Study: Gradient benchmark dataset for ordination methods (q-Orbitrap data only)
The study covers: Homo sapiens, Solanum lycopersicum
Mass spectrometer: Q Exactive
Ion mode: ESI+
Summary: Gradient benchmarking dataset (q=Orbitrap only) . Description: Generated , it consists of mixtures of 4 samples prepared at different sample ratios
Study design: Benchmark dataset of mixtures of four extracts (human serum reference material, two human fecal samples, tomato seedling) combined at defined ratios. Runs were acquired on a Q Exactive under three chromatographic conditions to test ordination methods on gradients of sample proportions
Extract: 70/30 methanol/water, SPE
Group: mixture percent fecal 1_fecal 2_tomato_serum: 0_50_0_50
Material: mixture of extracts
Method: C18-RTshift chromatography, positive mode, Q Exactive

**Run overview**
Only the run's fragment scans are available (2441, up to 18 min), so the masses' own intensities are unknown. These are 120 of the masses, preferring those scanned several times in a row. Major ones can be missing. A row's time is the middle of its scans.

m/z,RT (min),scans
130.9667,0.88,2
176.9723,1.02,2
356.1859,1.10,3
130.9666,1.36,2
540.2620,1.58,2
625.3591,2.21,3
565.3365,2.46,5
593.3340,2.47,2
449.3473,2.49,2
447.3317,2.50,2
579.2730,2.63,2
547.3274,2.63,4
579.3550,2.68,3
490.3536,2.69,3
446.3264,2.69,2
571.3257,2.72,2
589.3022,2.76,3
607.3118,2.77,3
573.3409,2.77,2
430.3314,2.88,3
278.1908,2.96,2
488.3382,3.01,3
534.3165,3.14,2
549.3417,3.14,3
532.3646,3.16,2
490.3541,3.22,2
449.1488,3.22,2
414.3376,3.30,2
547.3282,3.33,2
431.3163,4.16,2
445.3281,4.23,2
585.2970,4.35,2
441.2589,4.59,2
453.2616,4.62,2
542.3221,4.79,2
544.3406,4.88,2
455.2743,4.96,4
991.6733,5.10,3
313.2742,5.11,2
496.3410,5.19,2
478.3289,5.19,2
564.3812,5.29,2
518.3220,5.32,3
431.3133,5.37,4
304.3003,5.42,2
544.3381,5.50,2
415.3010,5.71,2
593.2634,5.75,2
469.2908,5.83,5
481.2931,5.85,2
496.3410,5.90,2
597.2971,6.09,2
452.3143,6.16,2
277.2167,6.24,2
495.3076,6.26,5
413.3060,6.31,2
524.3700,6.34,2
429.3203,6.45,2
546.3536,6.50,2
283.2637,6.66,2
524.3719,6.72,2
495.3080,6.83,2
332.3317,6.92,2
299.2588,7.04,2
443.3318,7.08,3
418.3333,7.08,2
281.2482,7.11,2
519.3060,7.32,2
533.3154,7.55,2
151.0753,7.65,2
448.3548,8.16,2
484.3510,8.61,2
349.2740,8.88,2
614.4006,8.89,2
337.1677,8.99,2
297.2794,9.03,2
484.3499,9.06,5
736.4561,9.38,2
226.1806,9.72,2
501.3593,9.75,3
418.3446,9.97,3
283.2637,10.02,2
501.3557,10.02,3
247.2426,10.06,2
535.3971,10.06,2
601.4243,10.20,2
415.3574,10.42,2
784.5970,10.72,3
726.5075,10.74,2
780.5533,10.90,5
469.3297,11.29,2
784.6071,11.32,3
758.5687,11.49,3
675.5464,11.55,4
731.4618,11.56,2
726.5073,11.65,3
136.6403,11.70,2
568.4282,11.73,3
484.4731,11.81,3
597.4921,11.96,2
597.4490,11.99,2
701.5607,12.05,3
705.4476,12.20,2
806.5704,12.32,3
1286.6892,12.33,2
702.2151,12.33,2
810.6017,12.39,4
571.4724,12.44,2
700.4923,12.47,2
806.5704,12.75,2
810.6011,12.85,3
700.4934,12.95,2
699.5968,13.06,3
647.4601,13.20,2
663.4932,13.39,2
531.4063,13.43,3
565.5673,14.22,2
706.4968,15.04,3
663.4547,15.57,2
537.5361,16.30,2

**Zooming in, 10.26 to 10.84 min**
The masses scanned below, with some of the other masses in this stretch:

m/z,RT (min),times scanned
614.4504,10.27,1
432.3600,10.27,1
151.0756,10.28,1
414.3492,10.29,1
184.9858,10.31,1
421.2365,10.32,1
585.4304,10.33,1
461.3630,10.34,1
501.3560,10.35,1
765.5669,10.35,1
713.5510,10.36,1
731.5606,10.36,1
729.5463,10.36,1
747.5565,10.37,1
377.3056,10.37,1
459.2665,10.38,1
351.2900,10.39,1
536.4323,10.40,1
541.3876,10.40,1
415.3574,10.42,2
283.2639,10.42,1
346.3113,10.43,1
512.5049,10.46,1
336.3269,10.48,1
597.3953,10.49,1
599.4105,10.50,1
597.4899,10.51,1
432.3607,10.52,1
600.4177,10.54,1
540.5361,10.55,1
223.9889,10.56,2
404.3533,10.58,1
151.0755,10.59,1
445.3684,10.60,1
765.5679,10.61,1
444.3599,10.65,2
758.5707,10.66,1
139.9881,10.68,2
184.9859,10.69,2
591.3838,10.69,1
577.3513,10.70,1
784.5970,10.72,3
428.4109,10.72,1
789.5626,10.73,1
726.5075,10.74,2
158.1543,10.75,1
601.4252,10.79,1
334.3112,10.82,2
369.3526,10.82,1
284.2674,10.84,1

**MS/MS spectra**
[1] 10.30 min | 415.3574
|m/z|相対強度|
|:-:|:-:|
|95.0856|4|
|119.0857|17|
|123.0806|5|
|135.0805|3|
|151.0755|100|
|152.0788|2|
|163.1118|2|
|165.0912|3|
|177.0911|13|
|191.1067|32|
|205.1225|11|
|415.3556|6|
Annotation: Tentative composition C28H47O2+. (p = 0.87). Class: Prenol lipids.
Assigned peaks: 415.3556 = precursor | 205.1225 = C13H17O2+ | 191.1067 = C12H15O2+ | 177.0911 = C11H13O2+ | 151.0755 = C9H11O2+ | 123.0806 = C8H11O+ | 119.0857 = C9H11+

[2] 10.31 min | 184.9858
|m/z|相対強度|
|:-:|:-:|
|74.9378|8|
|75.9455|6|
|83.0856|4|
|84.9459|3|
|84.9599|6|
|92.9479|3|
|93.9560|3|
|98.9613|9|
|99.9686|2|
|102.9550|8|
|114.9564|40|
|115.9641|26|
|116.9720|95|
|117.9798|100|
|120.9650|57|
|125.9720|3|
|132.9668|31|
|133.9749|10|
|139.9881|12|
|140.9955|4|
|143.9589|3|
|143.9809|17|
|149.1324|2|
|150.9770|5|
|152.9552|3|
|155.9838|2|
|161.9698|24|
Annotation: Reads as inorganic or metal-containing ion. (p = 0.80)

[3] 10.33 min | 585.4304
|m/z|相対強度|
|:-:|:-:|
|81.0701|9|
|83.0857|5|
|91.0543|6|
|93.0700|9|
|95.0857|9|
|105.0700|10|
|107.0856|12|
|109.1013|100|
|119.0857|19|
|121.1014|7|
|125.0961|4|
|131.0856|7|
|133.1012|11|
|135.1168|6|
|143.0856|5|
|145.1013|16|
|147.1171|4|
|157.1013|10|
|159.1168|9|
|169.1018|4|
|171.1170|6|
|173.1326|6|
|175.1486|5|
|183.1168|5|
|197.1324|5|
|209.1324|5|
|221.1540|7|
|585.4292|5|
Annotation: Tentative: Antheraxanthin (C40H56O3, [M+H]+), CC(C=CC=C(C)C=CC1=C(C)CC(O)CC1(C)C)=CC=CC=C(C)C=CC=C(C)C=CC12OC1(C)CC(O)CC2(C)C, or a close isomer. (Lipids and lipid-like molecules / Prenol lipids).
Assigned peaks: 585.4292 = precursor | 221.1540 = C14H21O2+ | 209.1324 = C16H17+ | 197.1324 = C15H17+ | 183.1168 = C14H15+ | 175.1486 = C13H19+ | 173.1326 = C13H17+ | 171.1170 = C13H15+ | 169.1018 = C13H13+ | 159.1168 = C12H15+ | 157.1013 = C12H13+ | 147.1171 = C11H15+ | 145.1013 = C11H13+ | 143.0856 = C11H11+ | 135.1168 = C10H15+ | 133.1012 = C10H13+ | 131.0856 = C10H11+ | 119.0857 = C9H11+ | 109.1013 = C8H13+ | 107.0856 = C8H11+ | 105.0700 = C8H9+ | 95.0857 = C7H11+ | 93.0700 = C7H9+

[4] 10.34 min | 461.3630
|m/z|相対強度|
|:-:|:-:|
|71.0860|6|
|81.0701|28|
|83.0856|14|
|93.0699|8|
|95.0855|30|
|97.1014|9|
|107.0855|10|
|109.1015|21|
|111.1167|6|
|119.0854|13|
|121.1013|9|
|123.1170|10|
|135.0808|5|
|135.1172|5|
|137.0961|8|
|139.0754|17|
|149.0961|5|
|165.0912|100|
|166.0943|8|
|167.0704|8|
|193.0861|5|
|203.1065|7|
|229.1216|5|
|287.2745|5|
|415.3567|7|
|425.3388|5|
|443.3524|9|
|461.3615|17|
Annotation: Ion formula C29H49O4+; adduct and structure open. (p = 0.99). Class: Prenol lipids.
Assigned peaks: 461.3615 = precursor | 443.3524 = C29H47O3+ loss of H2O | 415.3567 = C28H47O2+ loss of CH2O2 | 287.2745 = C21H35+ | 229.1216 = C15H17O2+ | 203.1065 = C13H15O2+ | 193.0861 = C11H13O3+ | 167.0704 = C9H11O3+ | 165.0912 = C10H13O2+ | 149.0961 = C10H13O+ | 139.0754 = C8H11O2+ | 137.0961 = C9H13O+ | 135.1172 = C10H15+ | 135.0808 = C9H11O+ | 123.1170 = C9H15+ | 119.0854 = C9H11+ | 111.1167 = C8H15+ | 109.1015 = C8H13+ | 107.0855 = C8H11+ | 97.1014 = C7H13+ | 95.0855 = C7H11+ | 93.0699 = C7H9+ | 83.0856 = C6H11+ | 81.0701 = C6H9+ | 71.0860 = C5H11+

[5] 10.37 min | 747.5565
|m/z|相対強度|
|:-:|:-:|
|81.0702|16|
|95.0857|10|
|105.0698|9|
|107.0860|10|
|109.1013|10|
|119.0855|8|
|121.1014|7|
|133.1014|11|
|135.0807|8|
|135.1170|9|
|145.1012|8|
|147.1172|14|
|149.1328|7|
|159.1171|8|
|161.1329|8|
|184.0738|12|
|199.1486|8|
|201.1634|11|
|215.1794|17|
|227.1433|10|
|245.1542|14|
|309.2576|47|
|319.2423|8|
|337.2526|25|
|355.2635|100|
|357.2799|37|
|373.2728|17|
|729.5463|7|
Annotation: Ranked ion formulas (unconfirmed): C48H75O6+ 0.82. If right, neutral C48H74O6, [M+H]+. Assuming C48H75O6+: fragment formulas: 729.5463 C48H73O5+, 357.2799 C24H37O2+, 355.2635 C24H35O2+, 337.2526 C24H33O+, 319.2423 C24H31+, 309.2576 C23H33+, 245.1542 C16H21O2+, 227.1433 C16H19O+, 215.1794 C16H23+, 201.1634 C15H21+, 199.1486 C15H19+, 161.1329 C12H17+, 159.1171 C12H15+, 149.1328 C11H17+, 147.1172 C11H15+, 145.1012 C11H13+, 135.1170 C10H15+, 135.0807 C9H11O+, 133.1014 C10H13+, 119.0855 C9H11+, 109.1013 C8H13+, 107.0860 C8H11+, 105.0698 C8H9+, 95.0857 C7H11+, 81.0702 C6H9+. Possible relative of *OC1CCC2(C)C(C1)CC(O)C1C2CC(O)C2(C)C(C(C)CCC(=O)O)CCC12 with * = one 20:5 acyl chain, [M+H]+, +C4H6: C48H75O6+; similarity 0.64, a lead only.

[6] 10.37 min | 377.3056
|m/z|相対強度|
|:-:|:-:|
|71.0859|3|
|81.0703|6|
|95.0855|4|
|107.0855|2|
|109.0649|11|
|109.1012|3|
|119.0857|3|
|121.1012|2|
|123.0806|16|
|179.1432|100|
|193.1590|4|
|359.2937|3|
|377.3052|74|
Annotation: Tentative composition C24H41O3+. (p = 0.84).
Assigned peaks: 377.3052 = precursor | 179.1432 = C12H19O+ | 123.0806 = C8H11O+ | 109.0649 = C7H9O+ | 95.0855 = C7H11+ | 81.0703 = C6H9+

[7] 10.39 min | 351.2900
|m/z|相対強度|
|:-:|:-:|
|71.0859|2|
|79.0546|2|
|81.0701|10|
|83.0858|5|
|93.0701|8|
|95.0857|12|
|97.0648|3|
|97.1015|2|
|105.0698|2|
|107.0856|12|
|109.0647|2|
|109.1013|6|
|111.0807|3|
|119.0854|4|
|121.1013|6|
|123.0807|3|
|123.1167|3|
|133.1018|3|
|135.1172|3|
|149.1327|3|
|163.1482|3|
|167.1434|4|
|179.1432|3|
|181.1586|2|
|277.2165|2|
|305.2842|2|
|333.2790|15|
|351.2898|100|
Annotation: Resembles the [M+H]+ spectrum of FA 20:2 (m/z 309.2788); the precursor differs by +C2H2O. Likely C22H38O3, observed as [M+H]+. Treat the relationship as a lead only.
Assigned peaks: 351.2898 = precursor | 333.2790 = C22H37O2+ loss of H2O | 179.1432 = C12H19O+ | 163.1482 = C12H19+ | 149.1327 = C11H17+ | 135.1172 = C10H15+ | 133.1018 = C10H13+ | 123.1167 = C9H15+ | 123.0807 = C8H11O+ | 119.0854 = C9H11+ | 111.0807 = C7H11O+ | 109.1013 = C8H13+ | 109.0647 = C7H9O+ | 107.0856 = C8H11+ | 105.0698 = C8H9+ | 97.1015 = C7H13+ | 97.0648 = C6H9O+ | 95.0857 = C7H11+ | 93.0701 = C7H9+ | 83.0858 = C6H11+ | 81.0701 = C6H9+ | 79.0546 = C6H7+

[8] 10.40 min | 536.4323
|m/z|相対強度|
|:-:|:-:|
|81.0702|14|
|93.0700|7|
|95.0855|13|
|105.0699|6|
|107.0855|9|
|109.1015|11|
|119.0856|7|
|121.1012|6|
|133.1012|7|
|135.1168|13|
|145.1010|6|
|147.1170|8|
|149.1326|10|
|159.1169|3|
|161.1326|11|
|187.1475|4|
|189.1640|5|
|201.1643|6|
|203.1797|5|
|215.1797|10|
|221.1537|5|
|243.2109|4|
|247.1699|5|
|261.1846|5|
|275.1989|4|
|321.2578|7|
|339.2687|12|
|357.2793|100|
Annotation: Formula C32H57NO5 ([M+H]+), rings plus double bonds: 5. No structure assigned.
Assigned peaks: 261.1846 = C17H25O2+ | 247.1699 = C16H23O2+ | 243.2109 = C18H27+ | 221.1537 = C14H21O2+ | 215.1797 = C16H23+ | 203.1797 = C15H23+ | 201.1643 = C15H21+ | 189.1640 = C14H21+ | 187.1475 = C14H19+ | 161.1326 = C12H17+ | 149.1326 = C11H17+ | 147.1170 = C11H15+ | 145.1010 = C11H13+ | 135.1168 = C10H15+ | 133.1012 = C10H13+ | 119.0856 = C9H11+ | 109.1015 = C8H13+ | 107.0855 = C8H11+ | 105.0699 = C8H9+ | 95.0855 = C7H11+ | 93.0700 = C7H9+ | 81.0702 = C6H9+

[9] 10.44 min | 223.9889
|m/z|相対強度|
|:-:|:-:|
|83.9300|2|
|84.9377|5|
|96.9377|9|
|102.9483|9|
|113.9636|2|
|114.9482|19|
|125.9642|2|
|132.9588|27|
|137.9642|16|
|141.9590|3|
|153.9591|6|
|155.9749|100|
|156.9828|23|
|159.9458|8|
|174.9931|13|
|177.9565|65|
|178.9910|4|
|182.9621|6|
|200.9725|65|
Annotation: Reads as inorganic or metal-containing ion. (p = 0.80)

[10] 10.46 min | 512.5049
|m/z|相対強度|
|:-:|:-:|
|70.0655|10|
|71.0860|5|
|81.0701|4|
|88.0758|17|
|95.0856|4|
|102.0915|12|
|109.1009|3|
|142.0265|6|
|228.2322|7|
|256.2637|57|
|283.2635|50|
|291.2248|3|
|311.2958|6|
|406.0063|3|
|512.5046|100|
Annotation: Ion formula C32H66NO3+; adduct and structure open. (p = 0.99).
Assigned peaks: 512.5046 = precursor | 311.2958 = C20H39O2+ | 283.2635 = C18H35O2+ | 256.2637 = C16H34NO+ | 228.2322 = C14H30NO+ | 109.1009 = C8H13+ | 102.0915 = C5H12NO+ | 95.0856 = C7H11+ | 88.0758 = C4H10NO+ | 81.0701 = C6H9+ | 71.0860 = C5H11+ | 70.0655 = C4H8N+

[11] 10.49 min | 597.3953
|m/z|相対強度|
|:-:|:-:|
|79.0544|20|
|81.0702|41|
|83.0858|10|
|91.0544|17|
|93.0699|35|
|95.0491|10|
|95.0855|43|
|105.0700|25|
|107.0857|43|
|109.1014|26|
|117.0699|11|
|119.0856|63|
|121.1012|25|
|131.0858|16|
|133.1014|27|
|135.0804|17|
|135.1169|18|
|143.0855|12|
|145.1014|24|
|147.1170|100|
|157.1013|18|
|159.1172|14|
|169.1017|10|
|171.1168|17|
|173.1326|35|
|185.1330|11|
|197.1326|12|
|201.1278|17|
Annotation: Ion formula C40H53O4+; adduct and structure open. (p = 1.00). Class: Prenol lipids.
Assigned peaks: 201.1278 = C14H17O+ | 197.1326 = C15H17+ | 185.1330 = C14H17+ | 173.1326 = C13H17+ | 171.1168 = C13H15+ | 169.1017 = C13H13+ | 159.1172 = C12H15+ | 157.1013 = C12H13+ | 147.1170 = C11H15+ | 145.1014 = C11H13+ | 143.0855 = C11H11+ | 135.1169 = C10H15+ | 135.0804 = C9H11O+ | 133.1014 = C10H13+ | 131.0858 = C10H11+ | 119.0856 = C9H11+ | 117.0699 = C9H9+ | 109.1014 = C8H13+ | 107.0857 = C8H11+ | 105.0700 = C8H9+ | 95.0855 = C7H11+ | 95.0491 = C6H7O+ | 93.0699 = C7H9+ | 91.0544 = C7H7+ | 83.0858 = C6H11+ | 81.0702 = C6H9+ | 79.0544 = C6H7+

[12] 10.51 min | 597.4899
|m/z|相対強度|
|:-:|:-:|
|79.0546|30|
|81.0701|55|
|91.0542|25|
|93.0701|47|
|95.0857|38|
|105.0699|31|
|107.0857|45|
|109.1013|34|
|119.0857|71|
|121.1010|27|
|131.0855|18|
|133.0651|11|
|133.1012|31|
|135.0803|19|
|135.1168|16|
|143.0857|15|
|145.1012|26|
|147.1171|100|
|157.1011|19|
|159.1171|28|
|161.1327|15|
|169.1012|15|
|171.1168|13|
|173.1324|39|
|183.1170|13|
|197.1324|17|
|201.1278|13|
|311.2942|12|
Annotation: Tentative composition C39H65O4+.
Assigned peaks: 311.2942 = C20H39O2+ | 201.1278 = C14H17O+ | 197.1324 = C15H17+ | 183.1170 = C14H15+ | 173.1324 = C13H17+ | 171.1168 = C13H15+ | 169.1012 = C13H13+ | 161.1327 = C12H17+ | 159.1171 = C12H15+ | 157.1011 = C12H13+ | 147.1171 = C11H15+ | 145.1012 = C11H13+ | 143.0857 = C11H11+ | 135.1168 = C10H15+ | 135.0803 = C9H11O+ | 133.1012 = C10H13+ | 133.0651 = C9H9O+ | 131.0855 = C10H11+ | 119.0857 = C9H11+ | 109.1013 = C8H13+ | 107.0857 = C8H11+ | 105.0699 = C8H9+ | 95.0857 = C7H11+ | 93.0701 = C7H9+ | 91.0542 = C7H7+ | 81.0701 = C6H9+ | 79.0546 = C6H7+

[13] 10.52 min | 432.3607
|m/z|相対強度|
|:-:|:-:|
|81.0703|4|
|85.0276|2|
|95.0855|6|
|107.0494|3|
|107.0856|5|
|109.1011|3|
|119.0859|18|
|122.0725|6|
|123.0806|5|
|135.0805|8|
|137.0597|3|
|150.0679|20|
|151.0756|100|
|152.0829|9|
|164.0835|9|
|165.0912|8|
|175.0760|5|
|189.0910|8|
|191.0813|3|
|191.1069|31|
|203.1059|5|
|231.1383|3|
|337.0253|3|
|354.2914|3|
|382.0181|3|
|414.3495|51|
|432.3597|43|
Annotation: Mass differences fit H2O to 414.3495. Ranked ion formulas (unconfirmed): C26H46N3O2+ 0.55. If right, neutral C26H45N3O2, [M+H]+. Assuming C26H46N3O2+: peaks explained: 414.3495 C26H44N3O+, 191.1069 C12H15O2+, 189.0910 C12H13O2+, 175.0760 C11H11O2+, 165.0912 C10H13O2+, 152.0829 C7H10N3O+, 151.0756 C9H11O2+, 135.0805 C9H11O+, 123.0806 C8H11O+, 119.0859 C9H11+, 107.0856 C8H11+, 95.0855 C7H11+.

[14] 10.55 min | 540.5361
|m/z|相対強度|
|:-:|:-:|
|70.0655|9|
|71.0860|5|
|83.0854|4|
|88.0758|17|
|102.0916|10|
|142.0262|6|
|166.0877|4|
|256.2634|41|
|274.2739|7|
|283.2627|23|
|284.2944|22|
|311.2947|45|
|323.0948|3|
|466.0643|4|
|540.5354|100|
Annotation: Ion formula C34H70NO3+; adduct and structure open. (p = 0.99).
Assigned peaks: 540.5354 = precursor | 311.2947 = C20H39O2+ | 284.2944 = C18H38NO+ | 283.2627 = C18H35O2+ | 274.2739 = C16H36NO2+ | 256.2634 = C16H34NO+ | 102.0916 = C5H12NO+ | 88.0758 = C4H10NO+ | 83.0854 = C6H11+ | 71.0860 = C5H11+ | 70.0655 = C4H8N+

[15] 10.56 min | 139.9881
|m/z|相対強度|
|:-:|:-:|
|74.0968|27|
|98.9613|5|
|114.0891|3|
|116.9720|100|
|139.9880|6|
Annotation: Reads as inorganic or metal-containing ion. This scan alone may not settle the call. (p = 0.78)

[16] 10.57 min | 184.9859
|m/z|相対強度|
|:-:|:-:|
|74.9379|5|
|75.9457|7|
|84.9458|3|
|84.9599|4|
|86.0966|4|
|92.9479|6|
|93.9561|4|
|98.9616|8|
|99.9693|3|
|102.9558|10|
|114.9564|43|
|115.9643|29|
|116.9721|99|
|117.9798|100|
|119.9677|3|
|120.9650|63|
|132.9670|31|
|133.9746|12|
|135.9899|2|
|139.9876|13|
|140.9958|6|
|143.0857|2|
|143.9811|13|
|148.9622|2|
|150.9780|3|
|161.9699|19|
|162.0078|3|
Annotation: Reads as inorganic or metal-containing ion. (p = 0.80)

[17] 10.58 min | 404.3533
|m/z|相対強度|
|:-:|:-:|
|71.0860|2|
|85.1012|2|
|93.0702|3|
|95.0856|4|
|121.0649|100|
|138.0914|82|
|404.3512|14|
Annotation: Likely formula C26H45NO2 ([M+H]+, ion C26H46NO2+). (p = 0.98). Class: Phenols.
Assigned peaks: 404.3512 = precursor | 138.0914 = C8H12NO+ | 121.0649 = C8H9O+

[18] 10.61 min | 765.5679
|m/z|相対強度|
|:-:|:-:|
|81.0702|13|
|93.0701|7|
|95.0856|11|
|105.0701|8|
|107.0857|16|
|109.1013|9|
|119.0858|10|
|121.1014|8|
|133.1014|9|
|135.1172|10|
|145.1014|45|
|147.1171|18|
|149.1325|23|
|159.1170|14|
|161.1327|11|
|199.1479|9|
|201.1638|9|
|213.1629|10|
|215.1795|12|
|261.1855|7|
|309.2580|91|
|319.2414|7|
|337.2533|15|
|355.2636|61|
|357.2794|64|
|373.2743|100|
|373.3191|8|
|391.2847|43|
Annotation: Tentative composition C48H77O7+. (p = 0.66).
Candidates for C48H76O7 [M+H]+, with the chance of each: CC(CCC(=O)OC1CCC2(C)C(CCC3C2CC(O)C2(C)C(C(C)CCC(=O)O)CCC32)C1)C1CCC2C3CCC4CC(O)CCC4(C)C3CC(=O)C12C 0.19 | CC(CCC(=O)O)C1CCC2C3C(O)CC4CC(OC(=O)CCC(C)C5CCC6C7CCC8CC(O)CCC8(C)C7CC(=O)C56C)CCC4(C)C3CCC12C (in silico) 0.04 | other 0.77
Assigned peaks: 391.2847 = C24H39O4+ | 373.2743 = C24H37O3+ | 357.2794 = C24H37O2+ | 355.2636 = C24H35O2+ | 337.2533 = C24H33O+ | 319.2414 = C24H31+ | 309.2580 = C23H33+ | 261.1855 = C17H25O2+ | 215.1795 = C16H23+ | 201.1638 = C15H21+ | 199.1479 = C15H19+ | 161.1327 = C12H17+ | 159.1170 = C12H15+ | 149.1325 = C11H17+ | 147.1171 = C11H15+ | 145.1014 = C11H13+ | 135.1172 = C10H15+ | 133.1014 = C10H13+ | 119.0858 = C9H11+ | 109.1013 = C8H13+ | 107.0857 = C8H11+ | 105.0701 = C8H9+ | 95.0856 = C7H11+ | 93.0701 = C7H9+ | 81.0702 = C6H9+

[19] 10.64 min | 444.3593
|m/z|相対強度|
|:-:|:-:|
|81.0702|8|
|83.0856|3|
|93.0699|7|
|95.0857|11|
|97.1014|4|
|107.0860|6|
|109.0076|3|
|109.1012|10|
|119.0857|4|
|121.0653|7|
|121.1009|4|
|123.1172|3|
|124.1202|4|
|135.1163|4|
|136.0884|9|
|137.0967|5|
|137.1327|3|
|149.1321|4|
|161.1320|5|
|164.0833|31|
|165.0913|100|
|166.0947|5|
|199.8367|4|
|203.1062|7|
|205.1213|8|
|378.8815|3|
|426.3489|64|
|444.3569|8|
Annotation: Formula C27H45N3O2 ([M+H]+), rings plus double bonds: 7. No structure assigned.
Assigned peaks: 444.3569 = precursor | 426.3489 = C27H44N3O+ loss of H2O | 203.1062 = C13H15O2+ | 165.0913 = C10H13O2+ | 164.0833 = C10H12O2+• | 161.1320 = C12H17+ | 149.1321 = C11H17+ | 137.0967 = C9H13O+ | 135.1163 = C10H15+ | 121.0653 = C8H9O+ | 109.1012 = C8H13+ | 107.0860 = C8H11+ | 95.0857 = C7H11+ | 93.0699 = C7H9+ | 81.0702 = C6H9+

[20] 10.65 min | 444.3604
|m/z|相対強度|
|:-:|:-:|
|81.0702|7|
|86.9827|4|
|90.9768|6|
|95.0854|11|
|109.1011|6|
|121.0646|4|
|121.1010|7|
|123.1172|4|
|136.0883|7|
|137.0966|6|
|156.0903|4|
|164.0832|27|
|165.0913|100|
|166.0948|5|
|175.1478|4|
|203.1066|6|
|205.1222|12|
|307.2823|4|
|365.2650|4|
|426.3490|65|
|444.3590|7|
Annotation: Mass differences fit H2O to 426.3490. Ranked ion formulas (unconfirmed): C27H46N3O2+ 0.65. If right, neutral C27H45N3O2, [M+H]+. Assuming C27H46N3O2+: fragments: 426.3490 C27H44N3O+, 205.1222 C13H17O2+, 203.1066 C13H15O2+, 165.0913 C10H13O2+, 137.0966 C9H13O+, 123.1172 C9H15+, 121.0646 C8H9O+, 109.1011 C8H13+, 95.0854 C7H11+, 81.0702 C6H9+.

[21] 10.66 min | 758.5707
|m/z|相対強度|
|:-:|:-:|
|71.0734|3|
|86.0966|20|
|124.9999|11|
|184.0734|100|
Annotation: [M+H]+ of PC 34:2, C42H80NO8P (rule-based lipid annotation). Only the total of carbons and double bonds is known.
Assigned peaks: 184.0734 = C5H15NO4P+ | 124.9999 = C2H6O4P+ | 86.0966 = C5H12N+

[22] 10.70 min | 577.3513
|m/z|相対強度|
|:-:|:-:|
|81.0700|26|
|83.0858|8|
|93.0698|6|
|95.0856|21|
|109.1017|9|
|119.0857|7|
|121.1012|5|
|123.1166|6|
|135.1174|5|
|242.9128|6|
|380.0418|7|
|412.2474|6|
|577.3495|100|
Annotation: Small ions: 135.1174 C10H15+, 123.1166 C9H15+, 119.0857 C9H11+, 109.1017 C8H13+, 95.0856 C7H11+, 93.0698 C7H9+, 83.0858 C6H11+, 81.0700 C6H9+. Ranked ion formulas (unconfirmed): C29H54O9P+ 0.49.

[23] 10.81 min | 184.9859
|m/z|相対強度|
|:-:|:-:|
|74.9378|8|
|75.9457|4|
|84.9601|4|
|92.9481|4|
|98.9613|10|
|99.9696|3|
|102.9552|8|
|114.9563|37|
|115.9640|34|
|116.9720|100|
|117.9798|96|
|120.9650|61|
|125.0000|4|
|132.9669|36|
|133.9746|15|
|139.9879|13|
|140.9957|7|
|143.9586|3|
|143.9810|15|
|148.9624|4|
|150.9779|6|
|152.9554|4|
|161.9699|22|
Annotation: Reads as inorganic or metal-containing ion. (p = 0.80)

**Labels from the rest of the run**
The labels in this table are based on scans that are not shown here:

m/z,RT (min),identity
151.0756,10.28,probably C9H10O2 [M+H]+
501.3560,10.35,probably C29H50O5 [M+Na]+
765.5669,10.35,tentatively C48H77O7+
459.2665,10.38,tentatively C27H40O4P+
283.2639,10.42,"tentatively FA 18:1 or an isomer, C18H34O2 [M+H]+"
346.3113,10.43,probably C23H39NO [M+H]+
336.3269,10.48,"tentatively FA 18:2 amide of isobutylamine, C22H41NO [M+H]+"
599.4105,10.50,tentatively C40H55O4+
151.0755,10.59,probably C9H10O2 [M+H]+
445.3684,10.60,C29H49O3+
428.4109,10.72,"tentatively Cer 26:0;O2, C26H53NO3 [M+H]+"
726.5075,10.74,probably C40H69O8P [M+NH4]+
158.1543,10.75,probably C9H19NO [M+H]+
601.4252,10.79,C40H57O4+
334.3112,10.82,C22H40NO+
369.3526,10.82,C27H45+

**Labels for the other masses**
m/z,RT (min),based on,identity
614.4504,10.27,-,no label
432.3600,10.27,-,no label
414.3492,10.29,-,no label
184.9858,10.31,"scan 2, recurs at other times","probably an inorganic or metal-containing ion (perhaps background, or a peak's tail)"
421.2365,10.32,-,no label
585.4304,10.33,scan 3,"tentatively Antheraxanthin or an isomer, C40H56O3 [M+H]+"
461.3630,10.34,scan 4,C29H49O4+
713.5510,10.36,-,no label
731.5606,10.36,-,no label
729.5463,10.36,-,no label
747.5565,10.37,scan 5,no label
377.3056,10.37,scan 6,tentatively C24H41O3+
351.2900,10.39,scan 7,probably C22H38O3 [M+H]+
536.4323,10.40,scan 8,probably C32H57NO5 [M+H]+
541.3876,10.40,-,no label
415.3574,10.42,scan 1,tentatively C28H47O2+
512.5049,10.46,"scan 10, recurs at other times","C32H66NO3+ (perhaps background, or a peak's tail)"
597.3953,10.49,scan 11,C40H53O4+
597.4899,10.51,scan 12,tentatively C39H65O4+
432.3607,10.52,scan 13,no label
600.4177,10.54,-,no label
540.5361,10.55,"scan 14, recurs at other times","C34H70NO3+ (perhaps background, or a peak's tail)"
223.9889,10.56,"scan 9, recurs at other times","probably an inorganic or metal-containing ion (perhaps background, or a peak's tail)"
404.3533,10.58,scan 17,probably C26H45NO2 [M+H]+
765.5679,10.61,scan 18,tentatively C48H77O7+
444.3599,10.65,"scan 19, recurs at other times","probably C27H45N3O2 [M+H]+ (perhaps background, or a peak's tail)"
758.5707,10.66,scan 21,"PC 34:2, C42H80NO8P [M+H]+"
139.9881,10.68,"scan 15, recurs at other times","probably an inorganic or metal-containing ion (perhaps background, or a peak's tail)"
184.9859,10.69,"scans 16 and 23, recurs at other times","probably an inorganic or metal-containing ion (perhaps background, or a peak's tail)"
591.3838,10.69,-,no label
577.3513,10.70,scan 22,no label
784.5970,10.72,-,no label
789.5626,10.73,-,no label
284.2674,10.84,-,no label